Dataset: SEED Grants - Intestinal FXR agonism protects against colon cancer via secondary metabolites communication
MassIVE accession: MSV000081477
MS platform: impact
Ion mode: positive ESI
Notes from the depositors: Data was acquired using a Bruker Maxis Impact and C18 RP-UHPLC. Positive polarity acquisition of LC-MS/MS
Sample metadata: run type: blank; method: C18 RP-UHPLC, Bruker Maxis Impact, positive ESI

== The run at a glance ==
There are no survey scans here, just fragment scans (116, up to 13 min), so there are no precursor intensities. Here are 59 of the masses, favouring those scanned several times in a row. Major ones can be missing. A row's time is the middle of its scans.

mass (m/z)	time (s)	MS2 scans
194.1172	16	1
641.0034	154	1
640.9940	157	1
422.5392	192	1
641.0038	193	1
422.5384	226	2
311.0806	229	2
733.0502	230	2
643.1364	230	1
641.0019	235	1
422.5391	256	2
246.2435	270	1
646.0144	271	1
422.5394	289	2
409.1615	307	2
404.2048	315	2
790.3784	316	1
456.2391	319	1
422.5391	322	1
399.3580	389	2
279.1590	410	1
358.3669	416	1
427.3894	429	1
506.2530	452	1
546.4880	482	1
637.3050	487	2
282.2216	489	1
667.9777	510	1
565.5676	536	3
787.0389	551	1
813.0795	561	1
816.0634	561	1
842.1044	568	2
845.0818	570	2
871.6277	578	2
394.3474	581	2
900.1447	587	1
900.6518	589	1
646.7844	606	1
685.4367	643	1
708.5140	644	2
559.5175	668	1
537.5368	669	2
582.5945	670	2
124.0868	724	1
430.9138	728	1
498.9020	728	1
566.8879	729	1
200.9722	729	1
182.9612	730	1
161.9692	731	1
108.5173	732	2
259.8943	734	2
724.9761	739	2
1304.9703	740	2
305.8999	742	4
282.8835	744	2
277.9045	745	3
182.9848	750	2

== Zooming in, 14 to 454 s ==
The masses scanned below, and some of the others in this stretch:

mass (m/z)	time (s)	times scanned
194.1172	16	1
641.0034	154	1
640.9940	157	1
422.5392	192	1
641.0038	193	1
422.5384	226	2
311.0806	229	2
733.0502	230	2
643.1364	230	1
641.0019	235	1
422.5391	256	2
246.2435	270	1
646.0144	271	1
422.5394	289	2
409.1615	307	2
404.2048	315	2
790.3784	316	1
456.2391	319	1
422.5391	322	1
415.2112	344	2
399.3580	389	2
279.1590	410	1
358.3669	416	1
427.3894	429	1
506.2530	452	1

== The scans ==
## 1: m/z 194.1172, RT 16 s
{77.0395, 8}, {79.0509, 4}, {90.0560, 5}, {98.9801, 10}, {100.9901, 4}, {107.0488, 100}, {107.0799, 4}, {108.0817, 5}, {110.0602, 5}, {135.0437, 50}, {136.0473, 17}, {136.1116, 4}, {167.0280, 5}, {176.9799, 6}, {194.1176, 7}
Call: Ion formula C11H16NO2+; adduct and structure open. A better scan would help confirm this.
Peak formulas, by exact mass:
194.1176 = precursor
135.0437 = C8H7O2+ loss of C3H9N
110.0602 = C6H8NO+ loss of C5H8O
107.0488 = C7H7O+ loss of C4H9NO

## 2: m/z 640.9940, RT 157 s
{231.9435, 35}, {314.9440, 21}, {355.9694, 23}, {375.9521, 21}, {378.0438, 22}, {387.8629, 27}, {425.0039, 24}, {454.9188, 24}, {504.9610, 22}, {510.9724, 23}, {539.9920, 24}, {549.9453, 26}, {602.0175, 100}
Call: Reads as inorganic or metal-containing ion.

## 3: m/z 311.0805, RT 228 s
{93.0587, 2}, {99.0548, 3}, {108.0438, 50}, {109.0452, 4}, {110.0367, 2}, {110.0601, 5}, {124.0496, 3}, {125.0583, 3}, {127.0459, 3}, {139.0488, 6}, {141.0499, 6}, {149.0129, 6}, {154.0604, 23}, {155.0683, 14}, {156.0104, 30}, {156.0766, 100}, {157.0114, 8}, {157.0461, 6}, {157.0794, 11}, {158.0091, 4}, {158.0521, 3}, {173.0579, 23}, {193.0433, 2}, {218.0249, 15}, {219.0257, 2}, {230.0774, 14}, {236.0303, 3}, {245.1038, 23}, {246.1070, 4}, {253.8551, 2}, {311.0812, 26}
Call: Likely Sulfadimethoxine, COc1cc(NS(=O)(=O)c2ccc(N)cc2)nc(OC)n1 (C12H14N4O4S, [M+H]+). Likely class: Benzene and substituted derivatives.
Peak formulas, by exact mass:
311.0812 = precursor
245.1038 = C12H13N4O2+ loss of H2O2S
218.0249 = C9H6N4OS+•
173.0579 = C9H7N3O+•
156.0766 = C6H10N3O2+ loss of C6H5NO2S
156.0104 = C6H6NO2S+ loss of C6H9N3O2
155.0683 = C6H9N3O2+•
154.0604 = C6H8N3O2+ loss of C6H7NO2S
110.0601 = C6H8NO+
108.0438 = C6H6NO+
Structure candidates for C12H14N4O4S [M+H]+, most likely first:
Sulfadimethoxine, COc1cc(NS(=O)(=O)c2ccc(N)cc2)nc(OC)n1: 77%
sulphamoprine, COc1cc(OC)nc(NS(=O)(=O)c2ccc(N)cc2)n1: 9%
Sulfadoxine, COc1ncnc(NS(=O)(=O)c2ccc(N)cc2)c1OC: 5%
something else: 9%

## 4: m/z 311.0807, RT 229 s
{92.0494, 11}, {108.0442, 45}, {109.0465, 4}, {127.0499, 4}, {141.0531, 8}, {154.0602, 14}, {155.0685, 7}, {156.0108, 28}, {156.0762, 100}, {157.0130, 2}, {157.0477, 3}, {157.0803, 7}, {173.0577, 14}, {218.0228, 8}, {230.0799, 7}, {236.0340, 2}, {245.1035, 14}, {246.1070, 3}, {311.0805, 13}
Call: Likely Sulfadimethoxine, COc1cc(NS(=O)(=O)c2ccc(N)cc2)nc(OC)n1 (C12H14N4O4S, [M+H]+). Likely class: Benzene and substituted derivatives.
Peak formulas, by exact mass:
311.0805 = precursor
245.1035 = C12H13N4O2+ loss of H2O2S
218.0228 = C6H8N3O4S+ loss of C6H7N
173.0577 = C9H7N3O+•
156.0762 = C6H10N3O2+ loss of C6H5NO2S
156.0108 = C6H6NO2S+ loss of C6H9N3O2
154.0602 = C6H8N3O2+ loss of C6H7NO2S
108.0442 = C6H6NO+
92.0494 = C6H6N+
Structure candidates for C12H14N4O4S [M+H]+, most likely first:
Sulfadimethoxine, COc1cc(NS(=O)(=O)c2ccc(N)cc2)nc(OC)n1: 79%
sulphamoprine, COc1cc(OC)nc(NS(=O)(=O)c2ccc(N)cc2)n1: 9%
Sulfadoxine, COc1ncnc(NS(=O)(=O)c2ccc(N)cc2)c1OC: 5%
something else: 7%

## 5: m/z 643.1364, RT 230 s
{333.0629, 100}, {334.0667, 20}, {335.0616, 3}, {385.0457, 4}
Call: Comes out with scan 3, and together they fit one molecule, C12H14N4O4S, as [M+H]+ there and [2M+Na]+ here. The ion is then C24H28N8NaO8S2+.

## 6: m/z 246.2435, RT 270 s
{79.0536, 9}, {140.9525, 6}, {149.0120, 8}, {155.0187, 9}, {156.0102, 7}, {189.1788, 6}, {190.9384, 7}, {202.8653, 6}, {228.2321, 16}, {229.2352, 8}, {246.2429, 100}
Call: Ion formula C14H32NO2+; adduct and structure open. A better scan would help confirm this.

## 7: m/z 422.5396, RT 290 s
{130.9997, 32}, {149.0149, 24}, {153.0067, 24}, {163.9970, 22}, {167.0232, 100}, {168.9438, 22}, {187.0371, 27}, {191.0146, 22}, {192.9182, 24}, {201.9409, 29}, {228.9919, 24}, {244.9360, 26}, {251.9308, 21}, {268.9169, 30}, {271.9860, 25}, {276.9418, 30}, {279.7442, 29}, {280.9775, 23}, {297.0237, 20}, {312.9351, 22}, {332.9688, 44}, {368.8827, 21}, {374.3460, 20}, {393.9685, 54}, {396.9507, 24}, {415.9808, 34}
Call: Reads as inorganic or metal-containing ion.

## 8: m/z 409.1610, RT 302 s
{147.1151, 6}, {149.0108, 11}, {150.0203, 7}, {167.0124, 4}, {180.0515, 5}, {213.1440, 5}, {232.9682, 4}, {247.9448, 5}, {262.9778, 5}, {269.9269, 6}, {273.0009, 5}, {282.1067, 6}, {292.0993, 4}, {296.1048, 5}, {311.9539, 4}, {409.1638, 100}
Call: Ion formula probably C22H26NaO6+. A better scan would help confirm this.

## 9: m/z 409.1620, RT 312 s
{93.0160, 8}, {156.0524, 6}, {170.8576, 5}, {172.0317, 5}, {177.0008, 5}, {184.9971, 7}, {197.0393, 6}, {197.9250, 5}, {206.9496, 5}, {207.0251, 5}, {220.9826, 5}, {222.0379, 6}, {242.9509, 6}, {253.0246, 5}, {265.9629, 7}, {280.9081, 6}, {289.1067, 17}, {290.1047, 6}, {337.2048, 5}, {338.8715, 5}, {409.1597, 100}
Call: Ion formula probably C22H26NaO6+.

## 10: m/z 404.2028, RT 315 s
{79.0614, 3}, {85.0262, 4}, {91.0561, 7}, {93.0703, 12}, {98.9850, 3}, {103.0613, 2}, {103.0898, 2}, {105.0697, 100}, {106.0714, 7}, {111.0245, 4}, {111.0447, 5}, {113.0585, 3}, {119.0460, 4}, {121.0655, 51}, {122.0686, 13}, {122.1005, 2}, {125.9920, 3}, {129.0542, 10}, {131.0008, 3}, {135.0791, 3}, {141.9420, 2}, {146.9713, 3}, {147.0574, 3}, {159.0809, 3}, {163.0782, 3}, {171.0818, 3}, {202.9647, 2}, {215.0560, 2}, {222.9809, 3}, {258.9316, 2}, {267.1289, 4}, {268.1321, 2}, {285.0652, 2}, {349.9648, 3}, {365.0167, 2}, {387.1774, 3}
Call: Ion formula probably C20H31NNaO6+. This ion alone may not settle the call.
Peak formulas, by exact mass:
129.0542 = C6H9O3+
121.0655 = C8H9O+
111.0447 = C6H7O2+
105.0697 = C8H9+
93.0703 = C7H9+

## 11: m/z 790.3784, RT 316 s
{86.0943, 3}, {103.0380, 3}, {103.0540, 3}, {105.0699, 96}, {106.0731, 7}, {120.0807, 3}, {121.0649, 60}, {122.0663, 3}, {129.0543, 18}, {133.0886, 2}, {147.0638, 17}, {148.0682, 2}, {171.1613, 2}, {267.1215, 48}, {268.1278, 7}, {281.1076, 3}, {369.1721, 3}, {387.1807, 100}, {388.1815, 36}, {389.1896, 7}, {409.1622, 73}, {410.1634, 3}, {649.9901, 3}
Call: [2M+NH4]+ of C22H26O6; best candidate, uncertain: Cc1ccc(C2OC3COC(c4ccc(C)cc4)OC3C(C(O)CO)O2)cc1. This ion alone may not settle the call.
Peak formulas, by exact mass:
409.1622 = C24H25O6+
389.1896 = C29H25O+
387.1807 = C22H27O6+
267.1215 = C14H19O5+
129.0543 = C6H9O3+
121.0649 = C8H9O+
105.0699 = C8H9+

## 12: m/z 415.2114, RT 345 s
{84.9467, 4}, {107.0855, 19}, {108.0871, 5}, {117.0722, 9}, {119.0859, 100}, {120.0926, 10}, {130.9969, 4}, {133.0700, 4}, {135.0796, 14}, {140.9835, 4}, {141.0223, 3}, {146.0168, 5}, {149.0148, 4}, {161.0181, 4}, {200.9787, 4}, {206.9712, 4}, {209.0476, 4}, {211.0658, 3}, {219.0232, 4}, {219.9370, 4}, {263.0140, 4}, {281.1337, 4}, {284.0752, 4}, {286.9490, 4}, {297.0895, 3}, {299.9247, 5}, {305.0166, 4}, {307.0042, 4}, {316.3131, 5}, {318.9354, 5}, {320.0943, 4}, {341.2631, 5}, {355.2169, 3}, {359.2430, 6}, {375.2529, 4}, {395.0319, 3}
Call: Likely formula C24H30O6 ([M+H]+, ion C24H31O6+).
Peak formulas, by exact mass:
135.0796 = C9H11O+
130.9969 = C4H3O5+
119.0859 = C9H11+
107.0855 = C8H11+

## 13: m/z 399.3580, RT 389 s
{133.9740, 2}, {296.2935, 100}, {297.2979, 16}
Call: [M+H]+ of C23H46N2O3; probably pendecamaine, CCCCCCCCCCCCCCCC(=O)NCCC[N+](C)(C)CC(=O)[O-] or a near isomer. Likely class: Carboxylic acids and derivatives.
Peak formulas, by exact mass:
296.2935 = C19H38NO+ loss of C4H9NO2

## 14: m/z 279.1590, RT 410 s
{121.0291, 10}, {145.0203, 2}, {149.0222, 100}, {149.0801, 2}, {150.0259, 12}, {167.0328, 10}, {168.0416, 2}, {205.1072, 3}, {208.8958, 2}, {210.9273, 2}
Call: Likely formula C16H22O4 ([M+H]+, ion C16H23O4+). Likely class: Benzene and substituted derivatives. A better scan would help confirm this.
Peak formulas, by exact mass:
167.0328 = C8H7O4+ loss of C8H16
149.0222 = C8H5O3+ loss of C8H18O
121.0291 = C7H5O2+ loss of C9H18O2
Structure candidates for C16H22O4 [M+H]+, most likely first:
Diisobutyl phthalate, CC(C)COC(=O)c1ccccc1C(=O)OCC(C)C: 10%
Octyl hydrogen phthalate, CCCCCCCCOC(=O)c1ccccc1C(=O)O: 7%
Dibutyl phthalate, CCCCOC(=O)c1ccccc1C(=O)OCCCC: 4%
something else: 79%

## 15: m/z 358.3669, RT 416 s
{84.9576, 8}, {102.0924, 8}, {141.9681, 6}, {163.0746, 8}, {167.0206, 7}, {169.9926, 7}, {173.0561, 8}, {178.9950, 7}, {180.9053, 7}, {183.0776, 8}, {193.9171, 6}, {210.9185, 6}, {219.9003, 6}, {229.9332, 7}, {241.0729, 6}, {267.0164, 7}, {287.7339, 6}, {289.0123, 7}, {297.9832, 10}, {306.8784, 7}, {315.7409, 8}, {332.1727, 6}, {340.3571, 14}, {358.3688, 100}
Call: Ion formula probably C22H48NO2+.

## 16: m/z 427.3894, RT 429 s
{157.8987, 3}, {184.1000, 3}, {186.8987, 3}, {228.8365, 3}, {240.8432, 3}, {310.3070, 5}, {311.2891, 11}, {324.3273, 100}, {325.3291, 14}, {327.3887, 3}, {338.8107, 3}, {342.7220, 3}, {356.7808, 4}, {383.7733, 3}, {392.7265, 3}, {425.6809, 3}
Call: [M+H]+ of C25H50N2O3; a weak lead is carboxymethyl-dimethyl-[3-(octadecanoylamino)propyl]azanium, CCCCCCCCCCCCCCCCCC(=O)NCCC[N+](C)(C)CC(=O)[O-] or something close to it. A better scan would help confirm this.
Peak formulas, by exact mass:
324.3273 = C21H42NO+ loss of C4H9NO2

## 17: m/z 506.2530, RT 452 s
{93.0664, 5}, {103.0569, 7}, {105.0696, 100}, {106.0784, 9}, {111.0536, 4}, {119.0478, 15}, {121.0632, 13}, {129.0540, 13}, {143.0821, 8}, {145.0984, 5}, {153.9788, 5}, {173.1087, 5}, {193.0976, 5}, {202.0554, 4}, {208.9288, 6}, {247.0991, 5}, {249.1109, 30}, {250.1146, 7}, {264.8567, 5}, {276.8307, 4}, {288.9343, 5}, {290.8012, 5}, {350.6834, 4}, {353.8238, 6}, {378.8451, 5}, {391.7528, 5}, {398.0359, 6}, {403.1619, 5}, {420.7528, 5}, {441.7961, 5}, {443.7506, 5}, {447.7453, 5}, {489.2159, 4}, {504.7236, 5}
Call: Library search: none. Ranked ion formulas (unconfirmed): C22H40N3O8S+, score 0.11. Small ions: 105.0696 C8H9+.

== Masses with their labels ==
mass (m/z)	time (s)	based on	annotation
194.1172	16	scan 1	probably C11H16NO2+
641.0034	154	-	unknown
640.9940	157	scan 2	probably an inorganic or metal-containing ion
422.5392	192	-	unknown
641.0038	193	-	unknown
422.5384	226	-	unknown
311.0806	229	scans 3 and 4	likely Sulfadimethoxine, C12H14N4O4S [M+H]+, often an added standard
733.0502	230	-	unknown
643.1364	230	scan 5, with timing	probably [2M+Na]+ of the molecule that gives 311.0806 (likely Sulfadimethoxine), often an added standard
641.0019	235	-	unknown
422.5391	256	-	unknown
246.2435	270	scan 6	probably C14H32NO2+
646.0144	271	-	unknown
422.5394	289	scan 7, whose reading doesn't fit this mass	unknown
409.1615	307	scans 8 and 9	tentatively C22H26NaO6+
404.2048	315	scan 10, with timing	tentatively C20H31NNaO6+, though it may just be [M+NH4]+ of the molecule that gives 790.3784 (C22H26O6)
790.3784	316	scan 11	tentatively Cc1ccc(C2OC3COC(c4ccc(C)cc4)OC3C(C(O)CO)O2)cc1, C22H26O6 [2M+NH4]+
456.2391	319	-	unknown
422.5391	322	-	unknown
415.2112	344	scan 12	probably C24H30O6 [M+H]+
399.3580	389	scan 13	likely pendecamaine or an isomer, C23H46N2O3 [M+H]+, usually a lab contaminant
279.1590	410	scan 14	probably C16H22O4 [M+H]+
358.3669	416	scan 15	tentatively C22H48NO2+
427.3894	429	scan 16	tentatively carboxymethyl-dimethyl-[3-(octadecanoylamino)propyl]azanium or an isomer, C25H50N2O3 [M+H]+, usually a lab contaminant
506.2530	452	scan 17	unknown

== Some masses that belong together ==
- At 229 s, 2 masses probably come from one molecule, likely Sulfadimethoxine (C12H14N4O4S), often an added standard: 311.0806 [M+H]+ and 643.1364 [2M+Na]+.